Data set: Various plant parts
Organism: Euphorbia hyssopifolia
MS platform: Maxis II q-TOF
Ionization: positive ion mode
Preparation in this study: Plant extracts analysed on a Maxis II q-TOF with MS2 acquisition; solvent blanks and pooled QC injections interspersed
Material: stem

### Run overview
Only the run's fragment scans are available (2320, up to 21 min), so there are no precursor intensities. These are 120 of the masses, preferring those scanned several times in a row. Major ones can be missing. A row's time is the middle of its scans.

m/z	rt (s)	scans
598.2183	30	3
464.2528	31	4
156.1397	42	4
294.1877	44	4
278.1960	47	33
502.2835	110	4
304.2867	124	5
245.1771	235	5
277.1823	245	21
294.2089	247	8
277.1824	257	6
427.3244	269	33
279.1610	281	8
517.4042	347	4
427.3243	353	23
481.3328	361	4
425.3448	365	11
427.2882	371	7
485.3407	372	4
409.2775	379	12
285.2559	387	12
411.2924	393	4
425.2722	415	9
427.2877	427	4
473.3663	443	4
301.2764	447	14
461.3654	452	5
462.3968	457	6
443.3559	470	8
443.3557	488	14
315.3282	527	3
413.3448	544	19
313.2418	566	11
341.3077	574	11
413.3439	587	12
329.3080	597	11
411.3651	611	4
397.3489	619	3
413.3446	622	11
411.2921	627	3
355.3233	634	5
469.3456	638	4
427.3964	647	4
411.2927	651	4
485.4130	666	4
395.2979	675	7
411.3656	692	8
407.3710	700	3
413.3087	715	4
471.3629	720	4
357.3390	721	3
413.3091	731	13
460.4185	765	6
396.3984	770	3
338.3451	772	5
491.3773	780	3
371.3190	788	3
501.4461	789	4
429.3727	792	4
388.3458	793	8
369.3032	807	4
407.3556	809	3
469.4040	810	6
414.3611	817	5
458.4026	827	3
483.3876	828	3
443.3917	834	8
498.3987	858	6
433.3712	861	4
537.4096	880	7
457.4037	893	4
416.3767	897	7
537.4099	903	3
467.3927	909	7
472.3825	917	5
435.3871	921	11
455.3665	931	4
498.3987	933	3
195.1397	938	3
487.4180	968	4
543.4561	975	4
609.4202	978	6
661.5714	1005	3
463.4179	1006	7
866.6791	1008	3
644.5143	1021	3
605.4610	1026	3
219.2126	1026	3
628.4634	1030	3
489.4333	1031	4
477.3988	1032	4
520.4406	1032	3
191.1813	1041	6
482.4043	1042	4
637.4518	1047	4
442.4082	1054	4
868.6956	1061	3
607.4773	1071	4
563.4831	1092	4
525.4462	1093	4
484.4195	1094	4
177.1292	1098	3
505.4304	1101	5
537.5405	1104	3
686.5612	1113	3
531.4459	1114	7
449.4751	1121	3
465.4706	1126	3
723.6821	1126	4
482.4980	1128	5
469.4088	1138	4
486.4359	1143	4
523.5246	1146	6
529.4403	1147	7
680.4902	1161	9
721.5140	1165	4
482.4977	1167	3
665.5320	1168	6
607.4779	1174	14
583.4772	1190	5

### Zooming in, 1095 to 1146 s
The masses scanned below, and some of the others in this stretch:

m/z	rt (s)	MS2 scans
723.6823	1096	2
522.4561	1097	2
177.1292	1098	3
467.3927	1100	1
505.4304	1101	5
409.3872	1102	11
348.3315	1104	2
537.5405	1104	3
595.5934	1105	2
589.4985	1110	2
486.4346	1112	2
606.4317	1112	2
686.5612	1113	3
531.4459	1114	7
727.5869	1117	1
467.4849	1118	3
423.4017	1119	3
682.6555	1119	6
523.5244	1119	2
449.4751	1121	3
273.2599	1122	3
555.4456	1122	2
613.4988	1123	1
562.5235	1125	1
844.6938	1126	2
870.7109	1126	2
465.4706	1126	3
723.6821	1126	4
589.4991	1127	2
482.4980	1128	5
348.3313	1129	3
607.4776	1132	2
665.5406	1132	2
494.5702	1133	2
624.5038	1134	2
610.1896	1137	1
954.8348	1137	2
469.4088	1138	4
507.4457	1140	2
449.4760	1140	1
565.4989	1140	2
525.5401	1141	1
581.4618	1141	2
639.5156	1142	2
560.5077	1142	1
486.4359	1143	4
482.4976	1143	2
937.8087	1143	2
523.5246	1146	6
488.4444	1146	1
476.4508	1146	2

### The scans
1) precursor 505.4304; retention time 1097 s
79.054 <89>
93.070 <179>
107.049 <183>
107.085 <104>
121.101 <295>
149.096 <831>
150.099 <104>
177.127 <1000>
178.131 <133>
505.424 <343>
Best ion formula, uncertain: C32H57O4+. A better scan would help confirm this. (p = 0.70).
Assigned peaks: m/z 79.054 C6H7+ | m/z 93.070 C7H9+ | m/z 107.049 C7H7O+ | m/z 107.085 C8H11+ | m/z 149.096 C10H13O+ | m/z 177.127 C12H17O+ | m/z 505.424 C32H57O4+ precursor

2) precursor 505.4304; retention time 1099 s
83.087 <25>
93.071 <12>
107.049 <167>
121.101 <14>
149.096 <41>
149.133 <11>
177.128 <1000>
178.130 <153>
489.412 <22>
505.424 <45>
Best ion formula, uncertain: C32H57O4+. A better scan would help confirm this. (p = 0.69).
Assigned peaks: m/z 107.049 C7H7O+ | m/z 149.096 C10H13O+ | m/z 177.128 C12H17O+ | m/z 505.424 C32H57O4+ precursor

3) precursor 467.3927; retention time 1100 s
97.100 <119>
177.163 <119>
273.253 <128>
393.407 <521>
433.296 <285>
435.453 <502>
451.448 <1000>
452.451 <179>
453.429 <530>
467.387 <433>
Composition C32H51O2+; not identified further. A better scan would help confirm this. Some main peaks are unassigned, so the spectrum may be mixed.

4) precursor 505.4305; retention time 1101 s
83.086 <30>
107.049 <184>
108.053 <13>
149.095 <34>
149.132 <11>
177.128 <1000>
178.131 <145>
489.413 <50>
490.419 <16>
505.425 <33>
Best ion formula, uncertain: C32H57O4+. A better scan would help confirm this. (p = 0.60).
Assigned peaks: m/z 107.049 C7H7O+ | m/z 177.128 C12H17O+ | m/z 505.425 C32H57O4+ precursor

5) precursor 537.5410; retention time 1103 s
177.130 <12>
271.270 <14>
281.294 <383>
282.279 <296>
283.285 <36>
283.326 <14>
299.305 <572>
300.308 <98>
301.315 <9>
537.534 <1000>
[M+H]+ of C34H68N2O2; a weak lead is N-[2-(hexadecanoylamino)ethyl]hexadecanamide, CCCCCCCCCCCCCCCC(=O)NCCNC(=O)CCCCCCCCCCCCCCC or something close to it. (p = 0.66).
Assigned peaks: m/z 281.294 C18H37N2+ | m/z 282.279 C18H36NO+ | m/z 299.305 C18H39N2O+ | m/z 537.534 C34H69N2O2+ precursor

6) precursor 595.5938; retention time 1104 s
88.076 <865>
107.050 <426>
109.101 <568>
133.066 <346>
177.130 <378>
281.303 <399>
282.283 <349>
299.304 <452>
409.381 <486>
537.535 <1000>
Small ions: 109.101 C8H13+, 88.076 C4H10NO+. Formula: undetermined. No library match.

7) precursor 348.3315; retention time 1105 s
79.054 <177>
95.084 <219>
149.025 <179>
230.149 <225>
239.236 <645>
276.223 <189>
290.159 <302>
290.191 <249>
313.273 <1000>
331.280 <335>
Small ions: 79.054 C6H7+. Formula: undetermined. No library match.

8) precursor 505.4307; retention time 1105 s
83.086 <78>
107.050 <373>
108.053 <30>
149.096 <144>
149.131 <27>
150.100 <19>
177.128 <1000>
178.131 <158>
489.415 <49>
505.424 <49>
Best ion formula, uncertain: C32H57O4+. A better scan would help confirm this. (p = 0.58).
Assigned peaks: m/z 83.086 C6H11+ | m/z 107.050 C7H7O+ | m/z 149.096 C10H13O+ | m/z 177.128 C12H17O+ | m/z 505.424 C32H57O4+ precursor

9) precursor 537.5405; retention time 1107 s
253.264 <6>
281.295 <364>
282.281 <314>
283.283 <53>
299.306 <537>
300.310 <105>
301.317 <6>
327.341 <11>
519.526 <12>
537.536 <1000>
[M+H]+ of C34H68N2O2; a weak lead is N-[2-(hexadecanoylamino)ethyl]hexadecanamide, CCCCCCCCCCCCCCCC(=O)NCCNC(=O)CCCCCCCCCCCCCCC or something close to it. (p = 0.66). Likely class: Fatty Acyls.
Assigned peaks: m/z 281.295 C18H37N2+ | m/z 299.306 C18H39N2O+ | m/z 537.536 C34H69N2O2+ precursor

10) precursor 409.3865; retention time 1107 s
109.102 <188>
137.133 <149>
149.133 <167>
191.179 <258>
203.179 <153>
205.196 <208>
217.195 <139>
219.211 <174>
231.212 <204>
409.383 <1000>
Composition C30H49+; not identified further. (p = 1.00).
Assigned peaks: m/z 109.102 C8H13+ | m/z 137.133 C10H17+ | m/z 191.179 C14H23+ | m/z 205.196 C15H25+ | m/z 217.195 C16H25+ loss of C14H24 | m/z 219.211 C16H27+ loss of C14H22 | m/z 231.212 C17H27+ loss of C13H22 | m/z 409.383 C30H49+ precursor

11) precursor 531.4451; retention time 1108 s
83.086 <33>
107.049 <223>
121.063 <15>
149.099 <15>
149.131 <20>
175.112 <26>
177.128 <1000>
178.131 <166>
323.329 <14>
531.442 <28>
Candidate ion formulas, none certain: C34H59O4+, score 0.87. If right, neutral C34H58O4, [M+H]+. Under C34H59O4+: assigned product ions: 177.128 C12H17O+, 107.049 C7H7O+. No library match.

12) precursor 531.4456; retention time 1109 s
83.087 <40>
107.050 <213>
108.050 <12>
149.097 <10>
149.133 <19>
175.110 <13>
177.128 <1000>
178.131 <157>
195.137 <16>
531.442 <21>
Candidate ion formulas, none certain: C34H59O4+, score 0.78. If right, neutral C34H58O4, [M+H]+. Under C34H59O4+: fragments: 177.128 C12H17O+, 107.050 C7H7O+. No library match.

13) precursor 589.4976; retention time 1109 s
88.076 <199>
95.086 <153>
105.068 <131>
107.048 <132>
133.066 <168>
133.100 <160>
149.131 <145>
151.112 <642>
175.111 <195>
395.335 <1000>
Small ions: 151.112 C10H15O+, 95.086 C7H11+, 88.076 C4H10NO+. Formula: undetermined. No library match.

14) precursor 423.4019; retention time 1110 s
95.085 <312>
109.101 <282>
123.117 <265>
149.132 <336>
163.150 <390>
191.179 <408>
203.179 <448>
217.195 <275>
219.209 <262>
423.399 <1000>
Best ion formula, uncertain: C31H51+. (p = 0.81).
Assigned peaks: m/z 95.085 C7H11+ | m/z 109.101 C8H13+ | m/z 191.179 C14H23+ | m/z 217.195 C16H25+ | m/z 423.399 C31H51+ precursor

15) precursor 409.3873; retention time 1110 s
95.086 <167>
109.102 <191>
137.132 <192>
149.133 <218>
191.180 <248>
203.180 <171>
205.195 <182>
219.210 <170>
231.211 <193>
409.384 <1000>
Composition C30H49+; not identified further. (p = 1.00).
Assigned peaks: m/z 95.086 C7H11+ | m/z 109.102 C8H13+ | m/z 137.132 C10H17+ | m/z 191.180 C14H23+ | m/z 205.195 C15H25+ | m/z 219.210 C16H27+ loss of C14H22 | m/z 231.211 C17H27+ loss of C13H22 | m/z 409.384 C30H49+ precursor

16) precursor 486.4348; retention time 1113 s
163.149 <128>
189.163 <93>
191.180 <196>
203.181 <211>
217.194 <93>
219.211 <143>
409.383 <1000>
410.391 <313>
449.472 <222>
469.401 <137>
Likely formula C32H52O2 ([M+NH4]+, ion C32H56NO2+). (p = 0.91).
Structure candidates for C32H52O2 [M+NH4]+, most likely first: lupeol acetate, C=C(C)C1CCC2(C)CCC3(C)C(CCC4C5(C)CCC(OC(C)=O)C(C)(C)C5CCC43C)C12, p=0.18 | taraxasterol acetate, C=C1CCC2(C)CCC3(C)C(CCC4C5(C)CCC(OC(C)=O)C(C)(C)C5CCC43C)C2C1C, p=0.12 | Germanicol acetate, CC(=O)OC1CCC2(C)C(CCC3(C)C2CCC2C4=CC(C)(C)CCC4(C)CCC23C)C1(C)C, p=0.09 | other, p=0.61
Assigned peaks: m/z 189.163 C14H21+ | m/z 191.180 C14H23+ | m/z 219.211 C16H27+ | m/z 409.383 C30H49+ loss of C2H7NO2 | m/z 410.391 C30H50+•

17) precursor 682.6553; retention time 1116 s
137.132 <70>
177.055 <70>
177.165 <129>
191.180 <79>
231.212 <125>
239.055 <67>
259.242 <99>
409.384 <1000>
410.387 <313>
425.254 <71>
Likely formula C46H80O2 ([M+NH4]+, ion C46H84NO2+). (p = 0.92).
Assigned peaks: m/z 137.132 C10H17+ | m/z 177.165 C13H21+ | m/z 191.180 C14H23+ | m/z 231.212 C17H27+ | m/z 259.242 C19H31+ | m/z 409.384 C30H49+

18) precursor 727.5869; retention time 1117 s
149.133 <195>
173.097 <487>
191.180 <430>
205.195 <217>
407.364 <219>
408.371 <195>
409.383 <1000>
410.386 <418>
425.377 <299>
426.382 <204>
Formula: undetermined. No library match.

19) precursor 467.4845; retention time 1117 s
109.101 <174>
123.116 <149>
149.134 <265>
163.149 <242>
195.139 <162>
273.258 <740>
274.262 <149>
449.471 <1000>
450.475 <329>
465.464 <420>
Likely formula C31H62O2 ([M+H]+, ion C31H63O2+). A better scan would help confirm this. (p = 0.79).
Assigned peaks: m/z 109.101 C8H13+ | m/z 449.471 C31H61O+ loss of H2O

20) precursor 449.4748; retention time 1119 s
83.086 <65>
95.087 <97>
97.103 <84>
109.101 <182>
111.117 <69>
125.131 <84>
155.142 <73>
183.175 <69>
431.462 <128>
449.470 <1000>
Elutes with scan 19, and together they fit one molecule, C31H62O2, as [M+H]+ there and [M+H-H2O]+ here. That would make the ion C31H61O+.
Assigned peaks: m/z 83.086 C6H11+ | m/z 109.101 C8H13+ | m/z 111.117 C8H15+ | m/z 155.142 C10H19O+ | m/z 183.175 C12H23O+ | m/z 431.462 C31H59+ loss of H2O | m/z 449.470 C31H61O+ precursor

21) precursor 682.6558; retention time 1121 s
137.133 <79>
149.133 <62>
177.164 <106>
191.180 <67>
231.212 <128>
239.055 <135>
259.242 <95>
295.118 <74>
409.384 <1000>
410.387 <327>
Likely formula C46H80O2 ([M+NH4]+, ion C46H84NO2+). (p = 0.93).
Assigned peaks: m/z 137.133 C10H17+ | m/z 177.164 C13H21+ | m/z 191.180 C14H23+ | m/z 231.212 C17H27+ | m/z 259.242 C19H31+ | m/z 409.384 C30H49+

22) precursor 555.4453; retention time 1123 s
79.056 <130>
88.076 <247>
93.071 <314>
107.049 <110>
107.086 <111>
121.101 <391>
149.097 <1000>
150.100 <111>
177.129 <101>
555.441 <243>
Small ions: 149.097 C10H13O+, 107.086 C8H11+, 88.076 C4H10NO+. Formula: undetermined. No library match.

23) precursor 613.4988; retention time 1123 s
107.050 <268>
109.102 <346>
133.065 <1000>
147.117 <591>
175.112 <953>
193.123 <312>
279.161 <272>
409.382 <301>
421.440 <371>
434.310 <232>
Small ions: 109.102 C8H13+. Formula: undetermined. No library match.

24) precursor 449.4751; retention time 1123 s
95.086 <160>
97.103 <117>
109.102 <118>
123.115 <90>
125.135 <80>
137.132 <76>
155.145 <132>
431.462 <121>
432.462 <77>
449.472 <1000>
Appears at about the same time as scan 19, and the two masses fit one molecule, C31H62O2, as [M+H]+ there and [M+H-H2O]+ here. That would make the ion C31H61O+.

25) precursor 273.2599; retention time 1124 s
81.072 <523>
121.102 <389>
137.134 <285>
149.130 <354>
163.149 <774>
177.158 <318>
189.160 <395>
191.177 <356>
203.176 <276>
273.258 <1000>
Composition C20H33+; not identified further. Possibly formed in the source. Some main peaks are unassigned, so the spectrum may be mixed.

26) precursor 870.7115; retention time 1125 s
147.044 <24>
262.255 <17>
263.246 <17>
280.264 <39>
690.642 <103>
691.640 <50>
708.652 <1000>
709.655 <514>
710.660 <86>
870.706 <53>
Likely formula C50H95NO10 ([M+H]+, ion C50H96NO10+). (p = 0.78).
Assigned peaks: m/z 690.642 C44H84NO4+ loss of C6H12O6 | m/z 691.640 C48H83O2+ | m/z 708.652 C44H86NO5+ loss of C6H10O5 | m/z 870.706 C50H96NO10+ precursor

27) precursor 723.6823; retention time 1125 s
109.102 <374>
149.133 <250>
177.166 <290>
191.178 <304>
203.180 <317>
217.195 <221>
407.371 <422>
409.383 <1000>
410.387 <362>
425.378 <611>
Composition C48H87N2O2+; not identified further. This ion alone may not settle the call. (p = 0.91).
Assigned peaks: m/z 109.102 C8H13+ | m/z 217.195 C16H25+ | m/z 409.383 C30H49+ | m/z 425.378 C30H49O+

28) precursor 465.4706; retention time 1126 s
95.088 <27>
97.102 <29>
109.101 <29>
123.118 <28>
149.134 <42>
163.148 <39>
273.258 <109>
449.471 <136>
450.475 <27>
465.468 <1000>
Composition C31H61O2+; not identified further. This ion alone may not settle the call.

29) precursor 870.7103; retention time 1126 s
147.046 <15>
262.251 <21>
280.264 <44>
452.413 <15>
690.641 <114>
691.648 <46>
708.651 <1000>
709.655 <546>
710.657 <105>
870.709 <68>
Likely formula C50H95NO10 ([M+H]+, ion C50H96NO10+). (p = 0.78).
Assigned peaks: m/z 280.264 C18H34NO+ | m/z 690.641 C44H84NO4+ loss of C6H12O6 | m/z 708.651 C44H86NO5+ loss of C6H10O5 | m/z 870.709 C50H96NO10+ precursor

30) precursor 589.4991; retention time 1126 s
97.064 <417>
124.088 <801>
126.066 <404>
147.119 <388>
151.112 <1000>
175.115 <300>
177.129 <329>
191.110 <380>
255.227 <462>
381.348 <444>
Small ions: 151.112 C10H15O+, 126.066 C5H8N3O+. Formula: undetermined. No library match.

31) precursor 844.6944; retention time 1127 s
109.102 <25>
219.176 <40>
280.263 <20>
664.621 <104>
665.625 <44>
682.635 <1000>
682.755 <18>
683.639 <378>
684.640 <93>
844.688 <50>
Likely formula C48H93NO10 ([M+H]+, ion C48H94NO10+). (p = 0.93).
Assigned peaks: m/z 664.621 C42H82NO4+ loss of C6H12O6 | m/z 682.635 C42H84NO5+ loss of C6H10O5 | m/z 844.688 C48H94NO10+ precursor

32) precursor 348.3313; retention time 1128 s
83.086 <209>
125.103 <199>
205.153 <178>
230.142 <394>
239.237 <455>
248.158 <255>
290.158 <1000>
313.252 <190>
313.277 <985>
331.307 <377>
Small ions: 83.086 C6H11+. Formula: undetermined. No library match.

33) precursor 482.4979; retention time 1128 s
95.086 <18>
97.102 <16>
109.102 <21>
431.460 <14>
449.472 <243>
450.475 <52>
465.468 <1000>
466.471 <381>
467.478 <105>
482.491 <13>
Likely formula C31H60O2 ([M+NH4]+, ion C31H64NO2+). (p = 0.77).
Structure candidates for C31H60O2 [M+NH4]+, most likely first: 12,14-Hentriacontanedione, CCCCCCCCCCCCCCCCCC(=O)CC(=O)CCCCCCCCCCC, p=0.08 | hentriacontane-2,20-dione, CCCCCCCCCCCC(=O)CCCCCCCCCCCCCCCCCC(C)=O, p=0.05 | hentriacontane-2,18-dione, CCCCCCCCCCCCCC(=O)CCCCCCCCCCCCCCCC(C)=O, p=0.03 | other, p=0.84
Assigned peaks: m/z 465.468 C31H61O2+ loss of NH3 | m/z 482.491 C31H64NO2+ precursor

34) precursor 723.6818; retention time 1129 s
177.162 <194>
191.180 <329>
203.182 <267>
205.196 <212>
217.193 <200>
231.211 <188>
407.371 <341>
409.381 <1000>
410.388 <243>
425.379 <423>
Composition C48H87N2O2+; not identified further. This ion alone may not settle the call. (p = 0.92).
Assigned peaks: m/z 191.180 C14H23+ | m/z 205.196 C15H25+ | m/z 231.211 C17H27+ | m/z 409.381 C30H49+ | m/z 425.379 C30H49O+

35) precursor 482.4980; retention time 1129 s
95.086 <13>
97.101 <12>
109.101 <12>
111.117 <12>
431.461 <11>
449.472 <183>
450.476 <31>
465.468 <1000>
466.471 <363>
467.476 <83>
Likely formula C31H60O2 ([M+NH4]+, ion C31H64NO2+). (p = 0.77).
Structure candidates for C31H60O2 [M+NH4]+, most likely first: 12,14-Hentriacontanedione, CCCCCCCCCCCCCCCCCC(=O)CC(=O)CCCCCCCCCCC, p=0.08 | hentriacontane-2,20-dione, CCCCCCCCCCCC(=O)CCCCCCCCCCCCCCCCCC(C)=O, p=0.05 | hentriacontane-2,18-dione, CCCCCCCCCCCCCC(=O)CCCCCCCCCCCCCCCC(C)=O, p=0.03 | other, p=0.84
Assigned peaks: m/z 465.468 C31H61O2+ loss of NH3

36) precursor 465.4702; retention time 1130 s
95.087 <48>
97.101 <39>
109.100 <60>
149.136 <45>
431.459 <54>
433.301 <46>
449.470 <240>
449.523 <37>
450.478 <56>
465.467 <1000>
Elutes with scan 33, and the two masses fit one molecule, C31H60O2, as [M+NH4]+ there and [M+H]+ here. So this ion is probably C31H61O2+.

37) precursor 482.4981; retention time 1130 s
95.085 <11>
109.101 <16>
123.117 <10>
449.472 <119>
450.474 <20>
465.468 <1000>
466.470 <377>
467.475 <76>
Likely formula C31H60O2 ([M+NH4]+, ion C31H64NO2+). (p = 0.77).
Structure candidates for C31H60O2 [M+NH4]+, most likely first: 12,14-Hentriacontanedione, CCCCCCCCCCCCCCCCCC(=O)CC(=O)CCCCCCCCCCC, p=0.08 | hentriacontane-2,20-dione, CCCCCCCCCCCC(=O)CCCCCCCCCCCCCCCCCC(C)=O, p=0.05 | hentriacontane-2,18-dione, CCCCCCCCCCCCCC(=O)CCCCCCCCCCCCCCCC(C)=O, p=0.03 | other, p=0.84
Assigned peaks: m/z 465.468 C31H61O2+ loss of NH3

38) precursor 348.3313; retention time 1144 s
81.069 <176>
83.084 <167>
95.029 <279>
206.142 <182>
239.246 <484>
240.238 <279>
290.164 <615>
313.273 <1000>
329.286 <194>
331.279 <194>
Small ions: 81.069 C6H9+. Formula: undetermined. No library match.

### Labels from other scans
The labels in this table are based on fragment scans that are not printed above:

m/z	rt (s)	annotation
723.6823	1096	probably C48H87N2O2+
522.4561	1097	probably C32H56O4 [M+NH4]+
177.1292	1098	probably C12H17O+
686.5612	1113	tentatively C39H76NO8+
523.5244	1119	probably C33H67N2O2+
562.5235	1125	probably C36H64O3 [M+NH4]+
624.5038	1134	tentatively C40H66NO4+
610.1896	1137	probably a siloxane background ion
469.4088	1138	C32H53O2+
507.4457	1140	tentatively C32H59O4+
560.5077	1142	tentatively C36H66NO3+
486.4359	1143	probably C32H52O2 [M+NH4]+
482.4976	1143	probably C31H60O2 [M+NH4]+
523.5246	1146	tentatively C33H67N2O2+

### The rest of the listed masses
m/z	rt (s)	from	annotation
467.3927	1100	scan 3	probably C32H51O2+ (the spectrum may be mixed)
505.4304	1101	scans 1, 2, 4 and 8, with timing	probably [M+H]+ of the molecule that gives 522.4561 (C32H56O4)
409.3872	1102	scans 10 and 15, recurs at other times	C30H49+ (perhaps background, or a peak's tail)
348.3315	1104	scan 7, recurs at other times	unknown (perhaps background, or a peak's tail)
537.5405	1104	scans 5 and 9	tentatively N-[2-(hexadecanoylamino)ethyl]hexadecanamide or an isomer, C34H68N2O2 [M+H]+, usually a lab contaminant
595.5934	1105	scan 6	unknown
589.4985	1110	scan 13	unknown
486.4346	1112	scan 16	probably C32H52O2 [M+NH4]+
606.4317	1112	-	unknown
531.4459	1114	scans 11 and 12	unknown
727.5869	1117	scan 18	unknown
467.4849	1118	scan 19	probably C31H62O2 [M+H]+
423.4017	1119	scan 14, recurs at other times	tentatively C31H51+ (perhaps background, or a peak's tail)
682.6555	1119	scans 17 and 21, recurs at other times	probably C46H80O2 [M+NH4]+ (perhaps background, or a peak's tail)
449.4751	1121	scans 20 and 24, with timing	probably [M+H-H2O]+ of the molecule that gives 467.4849 (C31H62O2)
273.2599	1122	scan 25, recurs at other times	probably C20H33+ (the spectrum may be mixed) (perhaps background, or a peak's tail)
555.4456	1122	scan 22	unknown
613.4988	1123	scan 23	unknown
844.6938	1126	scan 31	probably C48H93NO10 [M+H]+
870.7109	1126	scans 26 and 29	probably C50H95NO10 [M+H]+
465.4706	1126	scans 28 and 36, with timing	probably [M+H]+ of the molecule that gives 482.4980 (C31H60O2)
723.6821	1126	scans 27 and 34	probably C48H87N2O2+
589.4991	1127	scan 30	unknown
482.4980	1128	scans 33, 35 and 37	probably C31H60O2 [M+NH4]+
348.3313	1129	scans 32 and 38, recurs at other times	unknown (perhaps background, or a peak's tail)
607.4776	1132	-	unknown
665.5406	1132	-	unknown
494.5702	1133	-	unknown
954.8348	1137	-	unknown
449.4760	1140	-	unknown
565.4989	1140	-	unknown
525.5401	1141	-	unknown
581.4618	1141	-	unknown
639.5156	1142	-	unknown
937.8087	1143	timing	probably [2M+H]+ of the molecule that gives 486.4359 (C32H52O2)
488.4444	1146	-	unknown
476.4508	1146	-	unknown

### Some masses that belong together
- At 1097 s, 2 masses probably come from one molecule, C32H56O4: 522.4561 [M+NH4]+ and 505.4304 [M+H]+.
- At 1118 s, 2 masses probably come from one molecule, C31H62O2: 467.4849 [M+H]+ and 449.4751 [M+H-H2O]+.
- At 1128 s, 2 masses probably come from one molecule, C31H60O2: 482.4980 [M+NH4]+ and 465.4706 [M+H]+.
- At 1143 s, 2 masses probably come from one molecule, C32H52O2: 486.4359 [M+NH4]+ and 937.8087 [2M+H]+.